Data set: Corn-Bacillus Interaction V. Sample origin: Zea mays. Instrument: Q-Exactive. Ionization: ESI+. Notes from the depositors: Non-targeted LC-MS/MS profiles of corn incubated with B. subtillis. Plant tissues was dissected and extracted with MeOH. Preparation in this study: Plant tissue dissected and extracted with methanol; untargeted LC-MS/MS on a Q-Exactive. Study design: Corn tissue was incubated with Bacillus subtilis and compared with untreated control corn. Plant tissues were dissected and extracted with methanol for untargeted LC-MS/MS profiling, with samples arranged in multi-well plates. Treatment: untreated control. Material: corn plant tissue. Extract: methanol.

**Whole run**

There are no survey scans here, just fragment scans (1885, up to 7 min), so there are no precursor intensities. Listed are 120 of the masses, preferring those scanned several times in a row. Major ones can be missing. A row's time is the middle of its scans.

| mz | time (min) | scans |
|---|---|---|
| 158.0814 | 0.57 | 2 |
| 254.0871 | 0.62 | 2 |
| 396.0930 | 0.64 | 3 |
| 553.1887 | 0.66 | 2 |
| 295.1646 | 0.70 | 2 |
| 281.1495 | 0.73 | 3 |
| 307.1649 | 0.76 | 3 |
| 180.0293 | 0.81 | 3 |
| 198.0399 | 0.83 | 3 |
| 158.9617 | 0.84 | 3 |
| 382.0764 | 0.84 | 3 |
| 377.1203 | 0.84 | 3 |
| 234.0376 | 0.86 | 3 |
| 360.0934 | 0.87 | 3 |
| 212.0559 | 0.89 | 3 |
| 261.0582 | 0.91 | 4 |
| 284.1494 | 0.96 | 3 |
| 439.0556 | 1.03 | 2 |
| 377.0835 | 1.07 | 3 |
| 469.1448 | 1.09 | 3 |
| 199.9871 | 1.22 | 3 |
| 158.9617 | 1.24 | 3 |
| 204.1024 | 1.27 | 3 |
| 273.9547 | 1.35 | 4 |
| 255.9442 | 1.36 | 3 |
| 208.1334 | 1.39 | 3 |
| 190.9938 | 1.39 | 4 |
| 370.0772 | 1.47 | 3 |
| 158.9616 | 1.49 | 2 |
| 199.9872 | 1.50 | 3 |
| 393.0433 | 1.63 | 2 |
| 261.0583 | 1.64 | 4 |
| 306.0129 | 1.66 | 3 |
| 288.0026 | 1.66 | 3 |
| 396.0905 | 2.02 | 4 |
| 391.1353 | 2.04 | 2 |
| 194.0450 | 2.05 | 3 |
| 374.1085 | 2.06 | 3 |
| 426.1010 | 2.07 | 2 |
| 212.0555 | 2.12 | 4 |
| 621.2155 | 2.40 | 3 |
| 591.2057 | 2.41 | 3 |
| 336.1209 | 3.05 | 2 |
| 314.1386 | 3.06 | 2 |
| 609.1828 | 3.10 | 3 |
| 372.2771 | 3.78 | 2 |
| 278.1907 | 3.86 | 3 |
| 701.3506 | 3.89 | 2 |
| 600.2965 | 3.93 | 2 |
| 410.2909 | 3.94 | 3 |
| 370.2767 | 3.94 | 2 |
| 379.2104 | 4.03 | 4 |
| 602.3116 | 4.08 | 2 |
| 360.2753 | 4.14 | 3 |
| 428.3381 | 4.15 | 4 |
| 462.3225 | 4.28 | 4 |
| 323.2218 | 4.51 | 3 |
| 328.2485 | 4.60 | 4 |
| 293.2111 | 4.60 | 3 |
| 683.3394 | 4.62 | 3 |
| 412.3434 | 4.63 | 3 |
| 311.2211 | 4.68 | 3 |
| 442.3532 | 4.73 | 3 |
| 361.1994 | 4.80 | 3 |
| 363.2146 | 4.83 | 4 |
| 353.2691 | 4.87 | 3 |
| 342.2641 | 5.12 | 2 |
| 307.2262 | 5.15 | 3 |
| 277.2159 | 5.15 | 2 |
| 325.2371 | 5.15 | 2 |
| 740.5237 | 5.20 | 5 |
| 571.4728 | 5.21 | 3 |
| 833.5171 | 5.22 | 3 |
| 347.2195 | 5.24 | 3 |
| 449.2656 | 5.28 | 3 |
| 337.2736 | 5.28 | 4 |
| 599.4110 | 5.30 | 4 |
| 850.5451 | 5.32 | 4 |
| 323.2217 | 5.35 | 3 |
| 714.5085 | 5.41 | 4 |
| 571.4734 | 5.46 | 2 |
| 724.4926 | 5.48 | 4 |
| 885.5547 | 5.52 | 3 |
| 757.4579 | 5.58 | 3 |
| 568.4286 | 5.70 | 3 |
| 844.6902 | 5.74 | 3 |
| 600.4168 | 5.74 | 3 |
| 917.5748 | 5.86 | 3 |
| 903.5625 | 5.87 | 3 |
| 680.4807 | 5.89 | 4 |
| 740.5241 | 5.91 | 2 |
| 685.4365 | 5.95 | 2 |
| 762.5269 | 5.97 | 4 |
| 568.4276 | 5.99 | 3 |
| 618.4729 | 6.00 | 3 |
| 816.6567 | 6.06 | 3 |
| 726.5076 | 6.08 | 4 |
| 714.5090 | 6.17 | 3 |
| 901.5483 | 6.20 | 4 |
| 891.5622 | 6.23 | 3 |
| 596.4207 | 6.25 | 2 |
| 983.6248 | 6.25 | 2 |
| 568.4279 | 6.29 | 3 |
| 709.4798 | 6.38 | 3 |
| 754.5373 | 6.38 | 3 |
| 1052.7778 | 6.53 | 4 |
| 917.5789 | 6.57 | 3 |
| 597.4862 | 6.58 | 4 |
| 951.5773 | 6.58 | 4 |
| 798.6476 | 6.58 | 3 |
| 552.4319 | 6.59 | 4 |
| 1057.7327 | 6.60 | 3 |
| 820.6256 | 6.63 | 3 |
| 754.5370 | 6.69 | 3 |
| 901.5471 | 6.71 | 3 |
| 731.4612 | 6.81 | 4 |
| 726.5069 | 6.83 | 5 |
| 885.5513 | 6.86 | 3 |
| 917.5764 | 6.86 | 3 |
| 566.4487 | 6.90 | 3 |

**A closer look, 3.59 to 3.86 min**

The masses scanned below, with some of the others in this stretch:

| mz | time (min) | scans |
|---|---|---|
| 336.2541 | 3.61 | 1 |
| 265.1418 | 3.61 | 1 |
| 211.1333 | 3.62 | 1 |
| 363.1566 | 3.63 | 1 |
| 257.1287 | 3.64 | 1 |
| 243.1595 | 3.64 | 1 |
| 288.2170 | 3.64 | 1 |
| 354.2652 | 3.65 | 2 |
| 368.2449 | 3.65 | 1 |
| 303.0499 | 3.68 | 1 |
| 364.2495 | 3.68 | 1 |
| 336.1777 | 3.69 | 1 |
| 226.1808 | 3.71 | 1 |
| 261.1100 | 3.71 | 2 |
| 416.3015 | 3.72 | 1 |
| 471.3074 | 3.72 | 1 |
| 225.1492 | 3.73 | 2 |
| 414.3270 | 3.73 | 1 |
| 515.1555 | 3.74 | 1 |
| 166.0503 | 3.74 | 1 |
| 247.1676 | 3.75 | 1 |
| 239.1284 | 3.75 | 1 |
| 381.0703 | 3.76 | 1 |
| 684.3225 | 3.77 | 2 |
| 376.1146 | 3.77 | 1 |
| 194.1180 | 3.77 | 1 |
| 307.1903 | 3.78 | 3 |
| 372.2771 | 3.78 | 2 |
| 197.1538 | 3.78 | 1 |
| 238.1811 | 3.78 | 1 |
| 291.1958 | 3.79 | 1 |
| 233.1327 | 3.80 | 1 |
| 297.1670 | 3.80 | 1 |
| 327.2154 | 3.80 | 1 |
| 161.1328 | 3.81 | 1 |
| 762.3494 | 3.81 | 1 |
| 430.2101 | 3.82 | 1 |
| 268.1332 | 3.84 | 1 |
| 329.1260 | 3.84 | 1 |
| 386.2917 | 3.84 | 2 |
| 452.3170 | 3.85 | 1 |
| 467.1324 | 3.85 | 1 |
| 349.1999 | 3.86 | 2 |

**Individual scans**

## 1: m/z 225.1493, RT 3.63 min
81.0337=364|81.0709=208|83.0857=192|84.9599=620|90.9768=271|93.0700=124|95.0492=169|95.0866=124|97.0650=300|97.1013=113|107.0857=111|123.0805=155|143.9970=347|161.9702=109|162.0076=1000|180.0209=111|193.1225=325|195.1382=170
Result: Precursor loses CH2O to 195.1382, CH4O to 193.1225. Fragments: 193.1225 C12H17O2+, 81.0337 C5H5O+. Ion C13H21O3+, likely [M+H]+ of C13H20O3; structure open. Some main peaks are unassigned, so the spectrum may be mixed.

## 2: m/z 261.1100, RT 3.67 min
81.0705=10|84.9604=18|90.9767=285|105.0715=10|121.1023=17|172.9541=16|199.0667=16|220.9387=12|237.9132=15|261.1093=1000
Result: Likely inorganic or metal-containing ion.

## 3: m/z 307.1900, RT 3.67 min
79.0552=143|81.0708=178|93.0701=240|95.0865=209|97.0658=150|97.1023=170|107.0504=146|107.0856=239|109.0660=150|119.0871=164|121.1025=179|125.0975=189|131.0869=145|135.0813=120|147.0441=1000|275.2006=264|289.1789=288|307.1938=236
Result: Assigned ions: 289.1789 C18H25O3+, 147.0441 C9H7O2+. Best ion formula, uncertain: C18H27O4+.

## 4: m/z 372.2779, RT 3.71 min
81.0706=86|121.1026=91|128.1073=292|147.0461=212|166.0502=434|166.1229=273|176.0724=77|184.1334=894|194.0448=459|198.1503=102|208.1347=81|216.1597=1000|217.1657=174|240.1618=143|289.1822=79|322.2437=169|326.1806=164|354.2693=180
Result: Low-mass fragments fit 128.1073 C7H14NO+, 81.0706 C6H9+. Formula: undetermined. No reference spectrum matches.

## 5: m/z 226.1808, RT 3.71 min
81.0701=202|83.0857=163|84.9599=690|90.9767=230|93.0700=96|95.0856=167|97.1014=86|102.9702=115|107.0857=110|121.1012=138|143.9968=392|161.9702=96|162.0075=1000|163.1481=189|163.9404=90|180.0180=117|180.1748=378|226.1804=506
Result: Precursor loses CH2O2 to 180.1748. Assigned ions: 180.1748 C12H22N+, 163.1481 C12H19+, 121.1012 C9H13+, 95.0856 C7H11+, 83.0857 C6H11+, 81.0701 C6H9+. Best ion formula, uncertain: C13H24NO2+. Some main peaks are unassigned, so the spectrum may be mixed.

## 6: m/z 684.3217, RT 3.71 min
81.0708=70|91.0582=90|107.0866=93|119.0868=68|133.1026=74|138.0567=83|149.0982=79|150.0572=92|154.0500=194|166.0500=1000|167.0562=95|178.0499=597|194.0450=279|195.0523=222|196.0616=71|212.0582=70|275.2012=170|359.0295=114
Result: Low-mass fragments fit 107.0866 C8H11+, 81.0708 C6H9+. Formula: undetermined. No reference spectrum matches.

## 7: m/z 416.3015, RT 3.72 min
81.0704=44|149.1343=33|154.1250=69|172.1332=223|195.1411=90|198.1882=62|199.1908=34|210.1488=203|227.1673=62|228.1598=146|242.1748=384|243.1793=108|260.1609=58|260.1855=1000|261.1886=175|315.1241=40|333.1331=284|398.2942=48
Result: Best ion formula, uncertain: C22H42NO6+. The call may need more than this one scan.

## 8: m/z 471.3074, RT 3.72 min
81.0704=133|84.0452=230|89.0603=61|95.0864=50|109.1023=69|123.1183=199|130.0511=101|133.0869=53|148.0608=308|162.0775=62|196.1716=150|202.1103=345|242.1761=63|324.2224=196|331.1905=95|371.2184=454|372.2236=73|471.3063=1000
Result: Best ion formula, uncertain: C24H43N2O7+. This scan alone may not settle the call.

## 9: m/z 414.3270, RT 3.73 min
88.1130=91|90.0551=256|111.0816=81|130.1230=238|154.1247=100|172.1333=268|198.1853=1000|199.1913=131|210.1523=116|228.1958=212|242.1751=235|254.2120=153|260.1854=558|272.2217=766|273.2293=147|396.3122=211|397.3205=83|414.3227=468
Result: Low-mass fragments fit 130.1230 C7H16NO+, 111.0816 C7H11O+, 90.0551 C3H8NO2+, 88.1130 C5H14N+. Formula: undetermined. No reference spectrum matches.

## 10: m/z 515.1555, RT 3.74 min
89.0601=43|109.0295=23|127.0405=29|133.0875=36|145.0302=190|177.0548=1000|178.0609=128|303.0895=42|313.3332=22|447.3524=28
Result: Ion C26H27O11+, likely [M+H]+ of C26H26O11; structure open. This scan alone may not settle the call.

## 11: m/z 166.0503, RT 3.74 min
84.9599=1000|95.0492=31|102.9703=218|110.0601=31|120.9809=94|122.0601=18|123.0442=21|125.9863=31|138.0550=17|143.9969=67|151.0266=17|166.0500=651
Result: Reads as calcium adduct ion (CaC2H12N3O3+).

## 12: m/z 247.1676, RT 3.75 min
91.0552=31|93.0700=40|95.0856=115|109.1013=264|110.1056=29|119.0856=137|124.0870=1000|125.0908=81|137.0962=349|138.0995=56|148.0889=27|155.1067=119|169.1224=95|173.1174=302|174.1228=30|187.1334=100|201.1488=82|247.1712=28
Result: Best ion formula, uncertain: C12H19N6+. This scan alone may not settle the call.

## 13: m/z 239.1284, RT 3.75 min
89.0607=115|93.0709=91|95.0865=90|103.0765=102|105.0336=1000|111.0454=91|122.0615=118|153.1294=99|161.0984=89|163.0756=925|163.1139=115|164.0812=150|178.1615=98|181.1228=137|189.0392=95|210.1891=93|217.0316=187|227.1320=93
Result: Peaks explained: 163.0756 C10H11O2+, 105.0336 C7H5O+. Ion C13H19O4+, likely [M+H]+ of C13H18O4; structure open. Class: Benzene and substituted derivatives.
Ranked candidates for C13H18O4 [M+H]+: 11% 1-(2-hydroxypropoxy)propan-2-yl benzoate, CC(O)COCC(C)OC(=O)c1ccccc1; 89% not listed

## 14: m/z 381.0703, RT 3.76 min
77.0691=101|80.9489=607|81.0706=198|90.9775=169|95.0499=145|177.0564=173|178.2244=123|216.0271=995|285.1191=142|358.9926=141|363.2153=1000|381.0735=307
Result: Low-mass fragments fit 95.0499 C6H7O+, 81.0706 C6H9+. Formula: undetermined. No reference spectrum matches.

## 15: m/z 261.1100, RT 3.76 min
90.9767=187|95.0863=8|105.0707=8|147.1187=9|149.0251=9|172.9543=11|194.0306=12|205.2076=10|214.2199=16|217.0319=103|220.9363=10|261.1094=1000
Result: Comes out with scan 13, and the two masses fit one molecule, C13H18O4, as [M+H]+ there and [M+Na]+ here. The ion is then C13H18NaO4+.

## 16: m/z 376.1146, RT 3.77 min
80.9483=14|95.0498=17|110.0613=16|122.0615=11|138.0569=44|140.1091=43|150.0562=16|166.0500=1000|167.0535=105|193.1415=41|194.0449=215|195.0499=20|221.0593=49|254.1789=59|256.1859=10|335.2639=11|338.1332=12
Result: Candidate ion formulas, none certain: C15H20F2N3O4S+ 0.46. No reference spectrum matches.

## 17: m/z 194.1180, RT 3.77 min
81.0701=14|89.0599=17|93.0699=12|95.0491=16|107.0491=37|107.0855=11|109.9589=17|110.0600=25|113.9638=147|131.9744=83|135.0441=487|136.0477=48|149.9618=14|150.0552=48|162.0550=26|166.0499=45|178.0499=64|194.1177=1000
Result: Precursor loses C3H9N to 135.0441. Fragments: 150.0552 C8H8NO2+, 135.0441 C8H7O2+, 110.0600 C6H8NO+, 107.0491 C7H7O+. Best ion formula, uncertain: C11H16NO2+.

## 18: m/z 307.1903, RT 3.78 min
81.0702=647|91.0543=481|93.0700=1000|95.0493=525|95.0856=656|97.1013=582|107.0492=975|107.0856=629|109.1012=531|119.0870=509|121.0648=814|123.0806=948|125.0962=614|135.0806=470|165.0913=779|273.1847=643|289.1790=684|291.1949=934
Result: Fragment formulas: 107.0492 C7H7O+, 93.0700 C7H9+. Ion formula C16H28NaO4+; adduct and structure open.

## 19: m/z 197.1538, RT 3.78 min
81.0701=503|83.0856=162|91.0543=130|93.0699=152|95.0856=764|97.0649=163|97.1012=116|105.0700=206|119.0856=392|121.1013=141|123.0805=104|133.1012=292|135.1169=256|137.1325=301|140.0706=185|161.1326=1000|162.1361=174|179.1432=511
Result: Fragment formulas: 179.1432 C12H19O+, 161.1326 C12H17+, 95.0856 C7H11+, 81.0701 C6H9+. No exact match. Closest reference: 3-hydroxylauric acid, CCCCCCCCCC(O)CC(=O)O ([M+H-H2O]+ 199.1693), shifted by -2.0157 (-H2). That gives C12H21O2+. The scaffold is a hypothesis.

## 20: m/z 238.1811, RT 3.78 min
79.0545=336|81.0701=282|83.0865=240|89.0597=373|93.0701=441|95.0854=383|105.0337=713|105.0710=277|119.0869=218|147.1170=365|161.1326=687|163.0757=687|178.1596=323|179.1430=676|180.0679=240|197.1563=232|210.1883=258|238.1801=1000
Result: Precursor loses C2H4O2 to 178.1596, C3H9NO2 to 147.1170. Best ion formula, uncertain: C14H24NO2+. This scan alone may not settle the call.

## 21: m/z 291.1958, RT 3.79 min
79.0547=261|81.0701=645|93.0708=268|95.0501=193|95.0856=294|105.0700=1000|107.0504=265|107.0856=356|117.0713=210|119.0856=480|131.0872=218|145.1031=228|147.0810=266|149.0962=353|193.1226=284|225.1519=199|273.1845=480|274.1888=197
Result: Peaks explained: 105.0700 C8H9+, 81.0701 C6H9+. Level 3: related to the [M+H-H2O]+ ion of FA 18:4+1O, CCC=CCC1C(=O)C=CC1CCCCCCCC(=O)O, with +O (+15.9949 Da). That gives C18H27O3+. The scaffold is a hypothesis.

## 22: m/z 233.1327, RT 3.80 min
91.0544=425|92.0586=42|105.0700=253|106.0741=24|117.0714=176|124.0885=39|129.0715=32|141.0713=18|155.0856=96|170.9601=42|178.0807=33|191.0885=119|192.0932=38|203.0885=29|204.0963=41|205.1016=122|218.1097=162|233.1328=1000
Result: Precursor loses C2H4 to 205.1016, C6H6 to 155.0856. Ion formula C18H17+; adduct and structure open. This scan alone may not settle the call.

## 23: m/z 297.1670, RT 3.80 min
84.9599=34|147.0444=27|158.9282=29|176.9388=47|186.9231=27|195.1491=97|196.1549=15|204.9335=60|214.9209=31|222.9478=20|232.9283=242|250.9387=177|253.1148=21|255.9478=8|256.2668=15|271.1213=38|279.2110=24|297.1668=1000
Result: Likely inorganic or metal-containing ion.

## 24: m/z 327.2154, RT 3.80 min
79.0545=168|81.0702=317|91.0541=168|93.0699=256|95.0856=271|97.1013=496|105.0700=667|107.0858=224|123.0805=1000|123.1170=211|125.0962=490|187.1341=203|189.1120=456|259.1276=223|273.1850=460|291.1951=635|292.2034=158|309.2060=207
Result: Precursor loses H2O to 309.2060, 2 H2O to 291.1951, 3 H2O to 273.1850. Fragment formulas: 291.1951 C18H27O3+, 273.1850 C18H25O2+, 125.0962 C8H13O+, 123.0805 C8H11O+, 105.0700 C8H9+, 97.1013 C7H13+. Ion C18H31O5+, likely [M+H]+ of C18H30O5; structure open.

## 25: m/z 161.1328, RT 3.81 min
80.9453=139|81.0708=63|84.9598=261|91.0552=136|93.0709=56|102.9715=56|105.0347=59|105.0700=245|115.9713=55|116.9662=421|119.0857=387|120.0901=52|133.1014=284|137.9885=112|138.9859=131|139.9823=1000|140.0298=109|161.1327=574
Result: Precursor loses C2H4 to 133.1014, C3H6 to 119.0857, C4H8 to 105.0700. Fragment formulas: 133.1014 C10H13+, 119.0857 C9H11+. Ion formula C12H17+; adduct and structure open. Some main peaks are unassigned, so the spectrum may be mixed.

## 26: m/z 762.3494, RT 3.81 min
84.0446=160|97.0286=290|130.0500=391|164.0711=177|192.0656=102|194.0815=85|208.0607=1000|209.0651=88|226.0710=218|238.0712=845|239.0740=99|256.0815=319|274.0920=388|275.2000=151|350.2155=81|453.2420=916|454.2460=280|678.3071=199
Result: Low-mass fragments fit 130.0500 C5H8NO3+, 84.0446 C4H6NO+. Commonly read as 84.0446 (glutamate or glutamine fragment), though other structures fit. Formula: undetermined. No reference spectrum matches.

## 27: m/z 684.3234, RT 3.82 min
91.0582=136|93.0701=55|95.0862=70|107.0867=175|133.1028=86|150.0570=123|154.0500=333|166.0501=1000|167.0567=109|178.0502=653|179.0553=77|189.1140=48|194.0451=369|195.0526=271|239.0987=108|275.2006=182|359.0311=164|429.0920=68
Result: Low-mass fragments fit 107.0867 C8H11+, 95.0862 C7H11+, 93.0701 C7H9+. Formula: undetermined. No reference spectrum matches.

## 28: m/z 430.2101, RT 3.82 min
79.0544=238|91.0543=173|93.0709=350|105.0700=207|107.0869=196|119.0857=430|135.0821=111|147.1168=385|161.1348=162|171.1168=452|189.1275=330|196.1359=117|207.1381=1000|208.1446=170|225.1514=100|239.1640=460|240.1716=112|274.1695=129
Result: Fragments: 239.1640 C14H23O3+, 207.1381 C13H19O2+, 171.1168 C13H15+, 119.0857 C9H11+. Ion C20H32NO9+, likely [M+NH4]+ of C20H28O9; structure open.

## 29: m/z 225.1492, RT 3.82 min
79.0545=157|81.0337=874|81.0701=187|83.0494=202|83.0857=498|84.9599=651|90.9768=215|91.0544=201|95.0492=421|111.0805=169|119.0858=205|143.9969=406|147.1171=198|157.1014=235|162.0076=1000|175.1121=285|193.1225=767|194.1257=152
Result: Precursor loses CH4O to 193.1225. Assigned product ions: 193.1225 C12H17O2+, 81.0337 C5H5O+. Ion C13H21O3+, likely [M+H]+ of C13H20O3; structure open.
Ranked candidates for C13H20O3 [M+H]+: 35% methyl 8-(furan-2-yl)octanoate, COC(=O)CCCCCCCc1ccco1; 65% not listed

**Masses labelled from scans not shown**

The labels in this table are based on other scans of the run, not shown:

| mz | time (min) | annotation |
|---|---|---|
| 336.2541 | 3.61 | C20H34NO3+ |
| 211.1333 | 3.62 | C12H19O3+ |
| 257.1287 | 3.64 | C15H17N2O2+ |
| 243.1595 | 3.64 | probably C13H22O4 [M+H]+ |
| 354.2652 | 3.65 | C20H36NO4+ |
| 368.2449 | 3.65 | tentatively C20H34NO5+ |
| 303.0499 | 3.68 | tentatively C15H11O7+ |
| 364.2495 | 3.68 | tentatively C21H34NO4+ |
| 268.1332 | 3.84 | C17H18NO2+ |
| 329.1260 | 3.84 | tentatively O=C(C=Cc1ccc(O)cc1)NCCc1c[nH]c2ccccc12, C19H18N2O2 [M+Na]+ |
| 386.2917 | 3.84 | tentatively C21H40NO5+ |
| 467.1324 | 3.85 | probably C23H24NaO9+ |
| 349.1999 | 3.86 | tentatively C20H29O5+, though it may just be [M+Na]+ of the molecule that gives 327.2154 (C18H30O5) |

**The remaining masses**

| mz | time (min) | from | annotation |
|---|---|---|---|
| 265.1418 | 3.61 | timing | probably [M+Na]+ of the molecule that gives 243.1595 (C13H22O4) |
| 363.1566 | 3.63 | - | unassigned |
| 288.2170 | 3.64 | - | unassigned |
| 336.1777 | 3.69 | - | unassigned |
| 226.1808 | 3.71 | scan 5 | tentatively C13H24NO2+ (the spectrum may be mixed) |
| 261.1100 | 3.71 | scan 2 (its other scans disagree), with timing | probably [M+Na]+ of the molecule that gives 239.1284 (C13H18O4) |
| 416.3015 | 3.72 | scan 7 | tentatively C22H42NO6+ |
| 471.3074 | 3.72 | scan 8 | tentatively C24H43N2O7+ |
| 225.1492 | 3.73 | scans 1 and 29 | probably C13H20O3 [M+H]+ (the spectrum may be mixed) |
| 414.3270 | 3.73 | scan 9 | unassigned |
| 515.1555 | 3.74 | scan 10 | probably C26H26O11 [M+H]+ |
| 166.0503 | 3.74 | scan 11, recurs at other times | probably a calcium adduct ion (perhaps background, or a peak's tail) |
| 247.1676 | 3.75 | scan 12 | tentatively C12H19N6+ |
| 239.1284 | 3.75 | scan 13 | probably C13H18O4 [M+H]+ |
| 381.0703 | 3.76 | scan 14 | unassigned |
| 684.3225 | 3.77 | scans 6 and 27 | unassigned |
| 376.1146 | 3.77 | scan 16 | unassigned |
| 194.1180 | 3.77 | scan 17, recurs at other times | tentatively C11H16NO2+ (perhaps background, or a peak's tail) |
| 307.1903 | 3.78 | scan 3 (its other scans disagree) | tentatively C18H27O4+ |
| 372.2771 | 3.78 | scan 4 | unassigned |
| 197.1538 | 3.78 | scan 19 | C12H21O2+ |
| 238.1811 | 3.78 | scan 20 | tentatively C14H24NO2+ |
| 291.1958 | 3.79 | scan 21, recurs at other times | C18H27O3+ (perhaps background, or a peak's tail) |
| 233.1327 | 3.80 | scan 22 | probably C18H17+ |
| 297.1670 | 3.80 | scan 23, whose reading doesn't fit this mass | unassigned |
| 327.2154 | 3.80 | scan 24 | probably C18H30O5 [M+H]+ |
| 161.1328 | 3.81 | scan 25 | probably C12H17+ (the spectrum may be mixed) |
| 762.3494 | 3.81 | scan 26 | unassigned |
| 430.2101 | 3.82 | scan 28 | probably C20H28O9 [M+NH4]+ |
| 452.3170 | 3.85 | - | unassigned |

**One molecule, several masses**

- At 3.64 min, 2 masses probably come from one molecule, C13H22O4: 243.1595 [M+H]+ and 265.1418 [M+Na]+.
- At 3.75 min, 2 masses probably come from one molecule, C13H18O4: 239.1284 [M+H]+ and 261.1100 [M+Na]+.